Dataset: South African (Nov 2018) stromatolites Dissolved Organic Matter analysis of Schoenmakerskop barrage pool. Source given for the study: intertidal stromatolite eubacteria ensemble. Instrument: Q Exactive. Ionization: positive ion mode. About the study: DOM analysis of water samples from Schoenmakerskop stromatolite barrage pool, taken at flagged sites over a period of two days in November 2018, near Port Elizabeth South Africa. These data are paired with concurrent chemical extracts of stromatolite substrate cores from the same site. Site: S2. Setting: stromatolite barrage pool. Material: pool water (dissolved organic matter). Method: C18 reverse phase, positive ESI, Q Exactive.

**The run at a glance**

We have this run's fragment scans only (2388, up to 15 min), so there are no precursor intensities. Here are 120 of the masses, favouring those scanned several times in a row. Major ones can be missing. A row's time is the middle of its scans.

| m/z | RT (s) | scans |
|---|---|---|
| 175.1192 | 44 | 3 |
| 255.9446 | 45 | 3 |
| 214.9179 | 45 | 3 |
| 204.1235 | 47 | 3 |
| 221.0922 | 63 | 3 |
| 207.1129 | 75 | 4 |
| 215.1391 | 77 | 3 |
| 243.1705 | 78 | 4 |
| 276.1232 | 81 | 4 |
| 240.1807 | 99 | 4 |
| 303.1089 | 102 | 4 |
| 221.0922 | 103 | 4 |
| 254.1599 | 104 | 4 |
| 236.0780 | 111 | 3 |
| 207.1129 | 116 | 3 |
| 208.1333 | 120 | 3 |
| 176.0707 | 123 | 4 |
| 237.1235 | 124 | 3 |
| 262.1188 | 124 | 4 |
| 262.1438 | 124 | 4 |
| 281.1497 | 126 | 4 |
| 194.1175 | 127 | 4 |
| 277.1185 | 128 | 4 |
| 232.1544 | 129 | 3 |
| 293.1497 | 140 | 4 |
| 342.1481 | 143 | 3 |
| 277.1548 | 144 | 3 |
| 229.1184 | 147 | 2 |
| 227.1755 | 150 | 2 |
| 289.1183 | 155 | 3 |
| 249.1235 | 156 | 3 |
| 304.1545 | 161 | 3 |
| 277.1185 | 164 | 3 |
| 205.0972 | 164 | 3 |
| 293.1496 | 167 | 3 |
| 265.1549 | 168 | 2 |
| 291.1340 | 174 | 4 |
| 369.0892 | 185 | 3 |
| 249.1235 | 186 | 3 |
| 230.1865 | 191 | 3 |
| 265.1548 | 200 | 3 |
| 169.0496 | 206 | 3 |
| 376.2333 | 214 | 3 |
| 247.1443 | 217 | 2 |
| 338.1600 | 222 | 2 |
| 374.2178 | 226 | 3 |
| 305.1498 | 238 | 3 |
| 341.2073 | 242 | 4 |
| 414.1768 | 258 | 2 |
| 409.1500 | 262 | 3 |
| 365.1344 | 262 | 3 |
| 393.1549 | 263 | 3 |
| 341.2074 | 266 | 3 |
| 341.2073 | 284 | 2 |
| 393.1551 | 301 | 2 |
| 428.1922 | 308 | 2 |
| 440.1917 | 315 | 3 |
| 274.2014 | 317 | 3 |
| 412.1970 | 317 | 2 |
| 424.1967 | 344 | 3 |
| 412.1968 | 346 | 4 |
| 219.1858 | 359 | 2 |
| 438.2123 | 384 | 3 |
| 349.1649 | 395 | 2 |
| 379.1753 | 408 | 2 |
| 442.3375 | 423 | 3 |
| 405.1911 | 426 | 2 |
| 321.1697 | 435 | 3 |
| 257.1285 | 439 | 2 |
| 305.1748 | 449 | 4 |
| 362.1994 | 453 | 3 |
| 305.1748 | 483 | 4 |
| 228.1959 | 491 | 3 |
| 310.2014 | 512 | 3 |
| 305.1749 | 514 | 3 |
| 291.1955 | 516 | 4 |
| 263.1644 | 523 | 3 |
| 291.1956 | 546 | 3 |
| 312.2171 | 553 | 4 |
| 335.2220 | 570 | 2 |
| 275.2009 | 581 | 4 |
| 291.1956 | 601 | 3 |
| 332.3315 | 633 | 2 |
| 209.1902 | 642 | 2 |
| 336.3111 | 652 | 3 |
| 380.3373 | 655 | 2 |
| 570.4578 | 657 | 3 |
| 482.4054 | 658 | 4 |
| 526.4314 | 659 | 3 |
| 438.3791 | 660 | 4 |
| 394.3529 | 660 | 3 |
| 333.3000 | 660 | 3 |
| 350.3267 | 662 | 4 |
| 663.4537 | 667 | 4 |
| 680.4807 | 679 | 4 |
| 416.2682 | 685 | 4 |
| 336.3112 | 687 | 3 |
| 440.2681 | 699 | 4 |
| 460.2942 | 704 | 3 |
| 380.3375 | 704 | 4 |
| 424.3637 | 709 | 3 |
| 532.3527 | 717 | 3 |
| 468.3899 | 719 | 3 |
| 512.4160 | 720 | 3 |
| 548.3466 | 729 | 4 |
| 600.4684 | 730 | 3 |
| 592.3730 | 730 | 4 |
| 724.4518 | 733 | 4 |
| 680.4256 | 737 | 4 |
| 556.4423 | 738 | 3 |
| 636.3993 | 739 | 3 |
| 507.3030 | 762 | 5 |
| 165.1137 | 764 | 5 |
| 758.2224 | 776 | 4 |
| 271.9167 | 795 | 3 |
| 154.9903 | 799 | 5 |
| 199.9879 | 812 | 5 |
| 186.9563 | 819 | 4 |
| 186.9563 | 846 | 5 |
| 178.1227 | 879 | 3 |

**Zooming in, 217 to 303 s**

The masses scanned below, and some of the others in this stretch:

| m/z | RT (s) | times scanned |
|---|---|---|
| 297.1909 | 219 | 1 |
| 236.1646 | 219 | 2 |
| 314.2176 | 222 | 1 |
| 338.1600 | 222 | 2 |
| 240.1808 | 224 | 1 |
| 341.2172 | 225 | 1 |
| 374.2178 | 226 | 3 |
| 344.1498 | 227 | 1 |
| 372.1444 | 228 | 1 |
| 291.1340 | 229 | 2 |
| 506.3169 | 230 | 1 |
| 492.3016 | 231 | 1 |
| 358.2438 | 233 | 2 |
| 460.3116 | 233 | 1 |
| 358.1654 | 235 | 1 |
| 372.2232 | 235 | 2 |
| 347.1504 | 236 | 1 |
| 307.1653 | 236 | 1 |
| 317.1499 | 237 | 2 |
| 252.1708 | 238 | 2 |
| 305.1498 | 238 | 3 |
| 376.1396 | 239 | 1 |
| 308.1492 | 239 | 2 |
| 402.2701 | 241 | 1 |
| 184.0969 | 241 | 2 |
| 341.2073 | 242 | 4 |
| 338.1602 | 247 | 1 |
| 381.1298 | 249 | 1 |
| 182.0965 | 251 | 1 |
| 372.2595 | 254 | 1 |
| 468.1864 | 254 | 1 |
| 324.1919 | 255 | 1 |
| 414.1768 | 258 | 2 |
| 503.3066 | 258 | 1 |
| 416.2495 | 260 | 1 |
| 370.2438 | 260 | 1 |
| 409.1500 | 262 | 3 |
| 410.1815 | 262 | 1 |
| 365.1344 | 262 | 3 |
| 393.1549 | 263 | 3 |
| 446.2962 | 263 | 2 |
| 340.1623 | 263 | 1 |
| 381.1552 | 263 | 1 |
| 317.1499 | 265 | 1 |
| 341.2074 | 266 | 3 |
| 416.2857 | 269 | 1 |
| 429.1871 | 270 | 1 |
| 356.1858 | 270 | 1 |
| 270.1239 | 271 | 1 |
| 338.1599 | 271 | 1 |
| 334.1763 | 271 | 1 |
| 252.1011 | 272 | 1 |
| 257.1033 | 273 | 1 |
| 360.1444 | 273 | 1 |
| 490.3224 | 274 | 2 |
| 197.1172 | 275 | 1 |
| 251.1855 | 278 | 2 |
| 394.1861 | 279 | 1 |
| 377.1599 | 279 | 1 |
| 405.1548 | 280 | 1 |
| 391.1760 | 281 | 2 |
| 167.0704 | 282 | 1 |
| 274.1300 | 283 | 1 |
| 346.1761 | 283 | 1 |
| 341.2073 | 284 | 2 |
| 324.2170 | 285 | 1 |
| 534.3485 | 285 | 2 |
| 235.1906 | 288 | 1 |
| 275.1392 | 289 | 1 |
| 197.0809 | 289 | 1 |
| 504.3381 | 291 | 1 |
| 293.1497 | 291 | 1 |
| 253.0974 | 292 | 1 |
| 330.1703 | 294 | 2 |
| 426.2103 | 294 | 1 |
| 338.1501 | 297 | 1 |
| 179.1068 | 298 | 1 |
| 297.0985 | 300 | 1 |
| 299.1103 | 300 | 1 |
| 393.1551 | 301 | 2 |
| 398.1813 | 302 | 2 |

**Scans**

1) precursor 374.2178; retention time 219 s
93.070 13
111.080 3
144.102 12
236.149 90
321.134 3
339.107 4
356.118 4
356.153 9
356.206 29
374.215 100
Precursor loses H2O to 356.206. Candidate ion formulas, none certain: C18H32NO7+, score 0.93. Top candidate: [M+H]+ of C18H31NO7. Under C18H32NO7+: assigned ions: 356.206 C18H30NO6+, 236.149 C10H22NO5+, 144.102 C7H14NO2+, 93.070 C7H9+. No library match.

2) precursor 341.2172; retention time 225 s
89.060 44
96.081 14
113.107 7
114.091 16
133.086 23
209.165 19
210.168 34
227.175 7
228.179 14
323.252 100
Ion formula C15H33O8+; adduct and structure open. This ion alone may not settle the call.

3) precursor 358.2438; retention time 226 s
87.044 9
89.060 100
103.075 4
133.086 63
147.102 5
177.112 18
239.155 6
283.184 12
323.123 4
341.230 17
Ion C15H36NO8+, likely [M+NH4]+ of C15H32O8; structure open. Likely class: Organooxygen compounds.
Peak assignments: m/z 87.044 C4H7O2+ | m/z 89.060 C4H9O2+ | m/z 133.086 C6H13O3+ | m/z 147.102 C7H15O3+ | m/z 177.112 C8H17O4+

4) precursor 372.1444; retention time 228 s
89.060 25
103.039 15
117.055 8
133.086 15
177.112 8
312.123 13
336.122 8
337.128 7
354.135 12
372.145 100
Best ion formula, uncertain: C20H22NO6+.
Peak assignments: m/z 89.060 C4H9O2+ | m/z 103.039 C4H7O3+ | m/z 117.055 C5H9O3+ | m/z 133.086 C6H13O3+ | m/z 312.123 C18H18NO4+ | m/z 336.122 C20H18NO4+ | m/z 372.145 precursor

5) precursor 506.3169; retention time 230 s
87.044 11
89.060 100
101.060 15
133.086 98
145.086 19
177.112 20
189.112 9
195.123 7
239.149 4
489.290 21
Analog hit: undecaethylene glycol | OCCOCCOCCOCCOCCOCCOCCOCCOCCOCCOCCO | [M+NH4]+ | delta -14.0157 | -CH2. Likely C21H44O12, observed as [M+NH4]+. The formula is firmer than the structure.
Peak assignments: m/z 87.044 C4H7O2+ | m/z 89.060 C4H9O2+ | m/z 133.086 C6H13O3+ | m/z 177.112 C8H17O4+ | m/z 489.290 C21H45O12+

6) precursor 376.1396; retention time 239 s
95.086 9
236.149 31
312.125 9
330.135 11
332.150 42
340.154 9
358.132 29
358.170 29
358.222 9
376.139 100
Precursor loses CO2 to 332.150. By mass alone: 95.086 C7H11+. No confident formula. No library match.

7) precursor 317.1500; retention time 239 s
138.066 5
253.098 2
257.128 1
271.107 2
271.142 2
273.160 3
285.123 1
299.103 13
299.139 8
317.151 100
Ion formula C17H21N2O4+; adduct and structure open. This scan alone may not settle the call.

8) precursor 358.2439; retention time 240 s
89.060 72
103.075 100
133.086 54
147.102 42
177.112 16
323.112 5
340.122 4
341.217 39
[M+NH4]+ of C15H32O8, probably COCCOCCOCCOCCOCCOCCOCCO. Likely class: Organooxygen compounds.
Structure candidates for C15H32O8 [M+NH4]+, most likely first: COCCOCCOCCOCCOCCOCCOCCO 0.76 | something else 0.24
Peak assignments: m/z 89.060 C4H9O2+ | m/z 103.075 C5H11O2+ | m/z 133.086 C6H13O3+ | m/z 147.102 C7H15O3+ | m/z 177.112 C8H17O4+ | m/z 341.217 C15H33O8+

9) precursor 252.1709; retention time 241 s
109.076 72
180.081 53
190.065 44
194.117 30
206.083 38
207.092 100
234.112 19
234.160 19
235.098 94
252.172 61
Precursor loses H2O to 234.160. By mass alone: 109.076 C6H9N2+. No confident formula. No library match.

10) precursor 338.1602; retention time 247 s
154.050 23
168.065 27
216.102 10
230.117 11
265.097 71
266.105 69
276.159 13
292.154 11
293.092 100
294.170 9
Precursor loses CH2O2 to 292.154. By mass alone: 168.065 C8H10NO3+, 154.050 C7H8NO3+. No confident formula. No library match.

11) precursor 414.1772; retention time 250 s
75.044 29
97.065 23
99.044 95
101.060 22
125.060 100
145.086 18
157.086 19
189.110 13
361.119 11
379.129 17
Ion C19H28NO9+, likely [M+NH4]+ of C19H24O9; structure open. This scan alone may not settle the call.
Peak assignments: m/z 75.044 C3H7O2+ | m/z 97.065 C6H9O+ | m/z 99.044 C5H7O2+ | m/z 101.060 C5H9O2+ | m/z 125.060 C7H9O2+ | m/z 145.086 C7H13O3+ | m/z 157.086 C8H13O3+

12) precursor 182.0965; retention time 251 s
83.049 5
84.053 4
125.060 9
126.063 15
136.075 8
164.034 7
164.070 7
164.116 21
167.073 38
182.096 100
Best ion formula, uncertain: C13H12N+.

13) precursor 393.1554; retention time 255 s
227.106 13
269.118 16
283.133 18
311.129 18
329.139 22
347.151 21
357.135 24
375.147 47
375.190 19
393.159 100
Precursor loses 2 H2O to 357.135, CH2O2 + H2O to 329.139. No confident formula. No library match.

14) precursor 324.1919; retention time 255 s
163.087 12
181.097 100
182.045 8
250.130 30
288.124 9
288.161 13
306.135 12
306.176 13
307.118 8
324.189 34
Best ion formula, uncertain: C16H26N3O4+.
Peak assignments: m/z 163.087 C9H11N2O+ | m/z 181.097 C9H13N2O2+ | m/z 182.045 C8H8NO4+ | m/z 324.189 precursor

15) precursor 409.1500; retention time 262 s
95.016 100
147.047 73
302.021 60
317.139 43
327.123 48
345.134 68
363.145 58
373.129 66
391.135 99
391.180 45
Ion C20H25O9+, likely [M+H]+ of C20H24O9; structure open.
Structure candidates for C20H24O9 [M+H]+, most likely first: Eurycomanone, C=C1C(O)C2(O)OCC34C(CC5C(C)=CC(=O)C(O)C5(C)C23)OC(=O)C(O)C14O 0.09 | CC1C(=O)OC2C(O)C34C5CC(C(C)(C)C)C36CC(=O)OC6OC4(C(=O)O5)C12O 0.04 | CC1=CC(=O)C(O)C2(C)C1CC1OC(=O)C(O)C3(O)C(C)C4(O)C(=O)OCC13C42 0.04 | something else 0.83
Peak assignments: m/z 317.139 C18H21O5+ | m/z 327.123 C19H19O5+ | m/z 345.134 C19H21O6+ | m/z 373.129 C20H21O7+

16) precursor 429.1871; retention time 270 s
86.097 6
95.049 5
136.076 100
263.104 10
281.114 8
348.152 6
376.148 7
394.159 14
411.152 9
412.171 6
Best ion formula, uncertain: C19H29N2O9+. This ion alone may not settle the call.
Peak assignments: m/z 86.097 C5H12N+ | m/z 95.049 C6H7O+ | m/z 136.076 C8H10NO+

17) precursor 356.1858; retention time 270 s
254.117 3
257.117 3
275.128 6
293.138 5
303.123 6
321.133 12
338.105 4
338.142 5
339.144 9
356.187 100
No confident formula. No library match.

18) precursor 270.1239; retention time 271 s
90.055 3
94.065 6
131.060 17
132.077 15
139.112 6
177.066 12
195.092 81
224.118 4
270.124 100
[M+H]+ of C15H15N3O2; best candidate, uncertain: 2-(dianilinomethylideneamino)acetic acid, O=C(O)CN=C(Nc1ccccc1)Nc1ccccc1. Likely class: Benzene and substituted derivatives.
Structure candidates for C15H15N3O2 [M+H]+, most likely first: 2-(dianilinomethylideneamino)acetic acid, O=C(O)CN=C(Nc1ccccc1)Nc1ccccc1 0.66 | something else 0.34
Peak assignments: m/z 94.065 C6H8N+ | m/z 131.060 C8H7N2+ | m/z 132.077 C4H10N3O2+ | m/z 177.066 C9H9N2O2+ | m/z 195.092 C13H11N2+ | m/z 224.118 C14H14N3+ | m/z 270.124 precursor

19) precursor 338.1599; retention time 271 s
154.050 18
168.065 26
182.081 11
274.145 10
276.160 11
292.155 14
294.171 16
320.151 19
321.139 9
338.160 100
Ion C17H24NO6+, likely [M+H]+ of C17H23NO6; structure open.
Peak assignments: m/z 154.050 C7H8NO3+ | m/z 168.065 C8H10NO3+ | m/z 182.081 C9H12NO3+ | m/z 276.160 C16H22NO3+ | m/z 292.155 C16H22NO4+ | m/z 294.171 C16H24NO4+ | m/z 338.160 precursor

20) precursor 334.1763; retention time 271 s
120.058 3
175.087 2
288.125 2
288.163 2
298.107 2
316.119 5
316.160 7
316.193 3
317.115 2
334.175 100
Best ion formula, uncertain: C17H24N3O4+. This ion alone may not settle the call.

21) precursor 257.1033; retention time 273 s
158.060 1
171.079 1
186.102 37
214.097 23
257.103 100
[M+H]+ of C13H12N4O2, probably Lumiflavin, Cc1cc2nc3c(O)nc(=O)nc-3n(C)c2cc1C. Likely class: Pteridines and derivatives.
Structure candidates for C13H12N4O2 [M+H]+, most likely first: Lumiflavin, Cc1cc2nc3c(O)nc(=O)nc-3n(C)c2cc1C 0.82 | something else 0.18
Peak assignments: m/z 186.102 C11H12N3+ | m/z 214.097 C12H12N3O+ | m/z 257.103 precursor

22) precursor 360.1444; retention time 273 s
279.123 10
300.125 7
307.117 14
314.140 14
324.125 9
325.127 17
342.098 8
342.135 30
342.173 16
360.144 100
Ion formula C19H22NO6+; adduct and structure open.

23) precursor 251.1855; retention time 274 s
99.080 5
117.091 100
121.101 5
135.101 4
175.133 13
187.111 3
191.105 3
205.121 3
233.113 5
Candidate ion formulas, none certain: C12H27O5+, score 0.56. Top candidate: [M+H]+ of C12H26O5. Under C12H27O5+: fragments: 175.133 C9H19O3+, 135.101 C6H15O3+, 121.101 C9H13+, 117.091 C6H13O2+, 99.080 C6H11O+. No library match.

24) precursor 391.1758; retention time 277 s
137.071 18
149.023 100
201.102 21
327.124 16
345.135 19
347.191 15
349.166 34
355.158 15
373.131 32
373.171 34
Precursor loses C2H2O to 349.166, C2H6O to 345.135. By mass alone: 137.071 C7H9N2O+. No confident formula. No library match.

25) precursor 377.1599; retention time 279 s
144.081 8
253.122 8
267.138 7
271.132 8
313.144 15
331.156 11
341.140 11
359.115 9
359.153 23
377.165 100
Precursor loses 2 H2O to 341.140, CH2O2 + H2O to 313.144. By mass alone: 144.081 C10H10N+. No confident formula. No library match.

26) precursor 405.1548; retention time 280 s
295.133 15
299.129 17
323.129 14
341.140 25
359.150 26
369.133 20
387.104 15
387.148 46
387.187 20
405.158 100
Precursor loses 2 H2O to 369.133, CH2O2 + H2O to 341.140. No confident formula. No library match.

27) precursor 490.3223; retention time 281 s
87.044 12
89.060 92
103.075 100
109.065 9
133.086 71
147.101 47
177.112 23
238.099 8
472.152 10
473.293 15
[M+NH4]+ of C21H44O11, probably COCCOCCOCCOCCOCCOCCOCCOCCOCCOCCO. Likely class: Organooxygen compounds.
Structure candidates for C21H44O11 [M+NH4]+, most likely first: COCCOCCOCCOCCOCCOCCOCCOCCOCCOCCO 0.72 | something else 0.28
Peak assignments: m/z 87.044 C4H7O2+ | m/z 89.060 C4H9O2+ | m/z 103.075 C5H11O2+ | m/z 109.065 C7H9O+ | m/z 133.086 C6H13O3+ | m/z 147.101 C7H15O3+ | m/z 177.112 C8H17O4+

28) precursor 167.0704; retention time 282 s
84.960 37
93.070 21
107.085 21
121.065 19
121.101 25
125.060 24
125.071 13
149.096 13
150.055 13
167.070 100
Ion C9H11O3+, likely [M+H]+ of C9H10O3; structure open.
Structure candidates for C9H10O3 [M+H]+, most likely first: 3-phenyllactic acid, O=C(O)C(O)Cc1ccccc1 0.06 | 3-[5-(hydroxymethyl)furan-2-yl]-2-methylprop-2-enal, CC(C=O)=Cc1ccc(CO)o1 0.04 | something else 0.90
Peak assignments: m/z 93.070 C7H9+ | m/z 121.065 C8H9O+ | m/z 125.060 C7H9O2+ | m/z 167.070 precursor

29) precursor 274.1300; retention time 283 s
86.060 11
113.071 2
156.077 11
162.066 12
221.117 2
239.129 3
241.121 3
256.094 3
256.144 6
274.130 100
[M+H]+ of C13H15N5O2; best candidate, uncertain: 6-anilino-4-morpholin-4-yl-1H-1,3,5-triazin-2-one, O=c1nc(N2CCOCC2)nc(Nc2ccccc2)[nH]1.
Structure candidates for C13H15N5O2 [M+H]+, most likely first: 6-anilino-4-morpholin-4-yl-1H-1,3,5-triazin-2-one, O=c1nc(N2CCOCC2)nc(Nc2ccccc2)[nH]1 0.70 | something else 0.30
Peak assignments: m/z 86.060 C4H8NO+ | m/z 113.071 C5H9N2O+ | m/z 156.077 C6H10N3O2+ | m/z 162.066 C8H8N3O+ | m/z 274.130 precursor

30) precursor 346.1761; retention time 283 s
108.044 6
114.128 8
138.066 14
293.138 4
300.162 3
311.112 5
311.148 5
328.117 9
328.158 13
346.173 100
By mass alone: 138.066 C6H8N3O+, 114.128 C7H16N+, 108.044 C6H6NO+. No confident formula. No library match.

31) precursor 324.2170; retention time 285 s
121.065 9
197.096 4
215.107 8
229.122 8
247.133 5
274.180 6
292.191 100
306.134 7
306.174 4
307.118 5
Best ion formula, uncertain: C18H30NO4+.
Peak assignments: m/z 121.065 C8H9O+ | m/z 229.122 C15H17O2+ | m/z 247.133 C15H19O3+ | m/z 274.180 C17H24NO2+ | m/z 292.191 C17H26NO3+

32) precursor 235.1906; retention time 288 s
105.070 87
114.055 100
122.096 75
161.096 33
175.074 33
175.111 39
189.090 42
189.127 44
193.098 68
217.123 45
By mass alone: 122.096 C8H12N+. No confident formula. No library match.

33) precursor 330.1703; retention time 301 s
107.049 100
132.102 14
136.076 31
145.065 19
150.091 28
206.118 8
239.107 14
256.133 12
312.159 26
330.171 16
Ion formula C19H24NO4+; adduct and structure open. Likely class: Benzene and substituted derivatives.
Peak assignments: m/z 107.049 C7H7O+ | m/z 132.102 C6H14NO2+ | m/z 136.076 C8H10NO+ | m/z 145.065 C10H9O+ | m/z 150.091 C9H12NO+ | m/z 206.118 C12H16NO2+ | m/z 239.107 C16H15O2+ | m/z 256.133 C16H18NO2+ | m/z 312.159 C19H22NO3+ | m/z 330.171 precursor

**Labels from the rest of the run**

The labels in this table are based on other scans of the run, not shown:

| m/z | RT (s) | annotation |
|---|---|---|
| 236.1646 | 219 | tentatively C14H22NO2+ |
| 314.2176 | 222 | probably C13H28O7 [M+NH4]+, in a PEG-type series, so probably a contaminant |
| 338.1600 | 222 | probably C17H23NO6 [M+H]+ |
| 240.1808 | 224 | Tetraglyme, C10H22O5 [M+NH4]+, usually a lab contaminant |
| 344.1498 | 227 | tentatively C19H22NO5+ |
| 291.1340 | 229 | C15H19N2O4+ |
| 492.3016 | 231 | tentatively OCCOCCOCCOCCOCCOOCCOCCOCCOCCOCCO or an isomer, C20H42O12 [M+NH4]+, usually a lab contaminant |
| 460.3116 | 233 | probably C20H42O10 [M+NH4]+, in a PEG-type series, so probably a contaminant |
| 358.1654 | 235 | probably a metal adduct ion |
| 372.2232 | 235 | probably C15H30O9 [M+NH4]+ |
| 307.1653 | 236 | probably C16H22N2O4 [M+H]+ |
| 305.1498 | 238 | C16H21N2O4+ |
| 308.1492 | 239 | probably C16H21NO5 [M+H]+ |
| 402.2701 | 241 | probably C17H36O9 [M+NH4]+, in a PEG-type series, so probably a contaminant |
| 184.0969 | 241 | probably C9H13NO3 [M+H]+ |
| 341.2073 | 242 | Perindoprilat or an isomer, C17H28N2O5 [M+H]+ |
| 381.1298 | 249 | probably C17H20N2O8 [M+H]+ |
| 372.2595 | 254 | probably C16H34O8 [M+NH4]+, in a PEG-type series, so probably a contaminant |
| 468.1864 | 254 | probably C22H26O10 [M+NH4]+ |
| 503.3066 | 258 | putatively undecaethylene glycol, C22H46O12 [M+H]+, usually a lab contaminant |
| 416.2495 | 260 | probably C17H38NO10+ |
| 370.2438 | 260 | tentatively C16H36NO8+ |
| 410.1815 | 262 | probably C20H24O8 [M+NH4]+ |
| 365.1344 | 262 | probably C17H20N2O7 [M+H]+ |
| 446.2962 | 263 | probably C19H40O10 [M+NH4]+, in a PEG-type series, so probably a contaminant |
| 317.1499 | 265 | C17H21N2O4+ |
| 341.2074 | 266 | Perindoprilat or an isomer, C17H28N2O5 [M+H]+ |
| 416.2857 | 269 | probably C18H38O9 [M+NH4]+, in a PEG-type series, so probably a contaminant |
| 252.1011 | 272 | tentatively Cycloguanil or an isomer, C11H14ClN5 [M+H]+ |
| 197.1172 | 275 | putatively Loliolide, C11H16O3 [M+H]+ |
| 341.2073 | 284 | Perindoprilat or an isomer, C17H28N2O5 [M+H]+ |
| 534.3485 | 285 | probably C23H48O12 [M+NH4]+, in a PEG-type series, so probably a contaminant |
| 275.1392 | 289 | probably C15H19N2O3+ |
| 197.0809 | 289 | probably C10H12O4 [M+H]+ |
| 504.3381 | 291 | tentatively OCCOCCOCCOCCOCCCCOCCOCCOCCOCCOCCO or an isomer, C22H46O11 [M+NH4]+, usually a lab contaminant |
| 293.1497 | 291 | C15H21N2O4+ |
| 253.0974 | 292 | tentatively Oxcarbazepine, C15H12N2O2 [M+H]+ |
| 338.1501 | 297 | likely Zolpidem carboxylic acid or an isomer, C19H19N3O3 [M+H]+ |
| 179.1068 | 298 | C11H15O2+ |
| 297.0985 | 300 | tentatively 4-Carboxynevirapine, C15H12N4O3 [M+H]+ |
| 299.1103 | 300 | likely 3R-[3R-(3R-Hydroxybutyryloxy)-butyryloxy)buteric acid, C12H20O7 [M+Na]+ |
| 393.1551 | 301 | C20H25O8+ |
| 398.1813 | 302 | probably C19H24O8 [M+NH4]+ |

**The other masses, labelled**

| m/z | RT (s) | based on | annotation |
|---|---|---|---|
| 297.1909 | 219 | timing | probably [M+H]+ of the molecule that gives 314.2176 (C13H28O7), in a PEG-type series, so probably a contaminant |
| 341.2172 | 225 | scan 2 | probably C15H33O8+ |
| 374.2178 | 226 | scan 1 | unknown |
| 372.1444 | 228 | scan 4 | tentatively C20H22NO6+ |
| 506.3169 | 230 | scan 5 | probably C21H44O12 [M+NH4]+, in a PEG-type series, so probably a contaminant |
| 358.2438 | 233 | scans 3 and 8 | likely COCCOCCOCCOCCOCCOCCOCCO, C15H32O8 [M+NH4]+, usually a lab contaminant |
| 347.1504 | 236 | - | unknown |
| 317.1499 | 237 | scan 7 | probably C17H21N2O4+ |
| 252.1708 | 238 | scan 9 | unknown |
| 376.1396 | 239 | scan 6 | unknown |
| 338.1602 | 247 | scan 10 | unknown |
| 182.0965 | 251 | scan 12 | tentatively C13H12N+ |
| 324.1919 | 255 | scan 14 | tentatively C16H26N3O4+ |
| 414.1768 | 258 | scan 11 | probably C19H24O9 [M+NH4]+ |
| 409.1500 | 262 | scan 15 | probably C20H24O9 [M+H]+ |
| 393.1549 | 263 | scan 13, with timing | probably [M+H]+ of the molecule that gives 410.1815 (C20H24O8) |
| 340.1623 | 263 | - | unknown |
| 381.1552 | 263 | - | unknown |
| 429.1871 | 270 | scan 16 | tentatively C19H29N2O9+ |
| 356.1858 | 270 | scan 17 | unknown |
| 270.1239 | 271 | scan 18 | tentatively 2-(dianilinomethylideneamino)acetic acid, C15H15N3O2 [M+H]+ |
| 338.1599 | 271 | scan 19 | probably C17H23NO6 [M+H]+ |
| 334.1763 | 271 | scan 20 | tentatively C17H24N3O4+ |
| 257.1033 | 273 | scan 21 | likely Lumiflavin, C13H12N4O2 [M+H]+ |
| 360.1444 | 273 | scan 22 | probably C19H22NO6+ |
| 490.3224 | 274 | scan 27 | likely COCCOCCOCCOCCOCCOCCOCCOCCOCCOCCO, C21H44O11 [M+NH4]+, usually a lab contaminant |
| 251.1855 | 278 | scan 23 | unknown |
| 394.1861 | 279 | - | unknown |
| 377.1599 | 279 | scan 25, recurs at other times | unknown (perhaps background, or a peak's tail) |
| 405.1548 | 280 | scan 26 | unknown |
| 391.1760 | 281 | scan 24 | unknown |
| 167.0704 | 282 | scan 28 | probably C9H10O3 [M+H]+ |
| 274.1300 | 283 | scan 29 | tentatively 6-anilino-4-morpholin-4-yl-1H-1,3,5-triazin-2-one, C13H15N5O2 [M+H]+ |
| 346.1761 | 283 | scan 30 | unknown |
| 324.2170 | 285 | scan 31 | tentatively C18H30NO4+ |
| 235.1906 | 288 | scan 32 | unknown |
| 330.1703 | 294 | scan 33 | C19H24NO4+ |
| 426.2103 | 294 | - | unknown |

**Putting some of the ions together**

- At 222 s, 2 masses probably come from one molecule, C13H28O7, in a PEG-type series, so probably a contaminant: 314.2176 [M+NH4]+ and 297.1909 [M+H]+.
- At 262 s, 2 masses probably come from one molecule, C20H24O8: 410.1815 [M+NH4]+ and 393.1549 [M+H]+.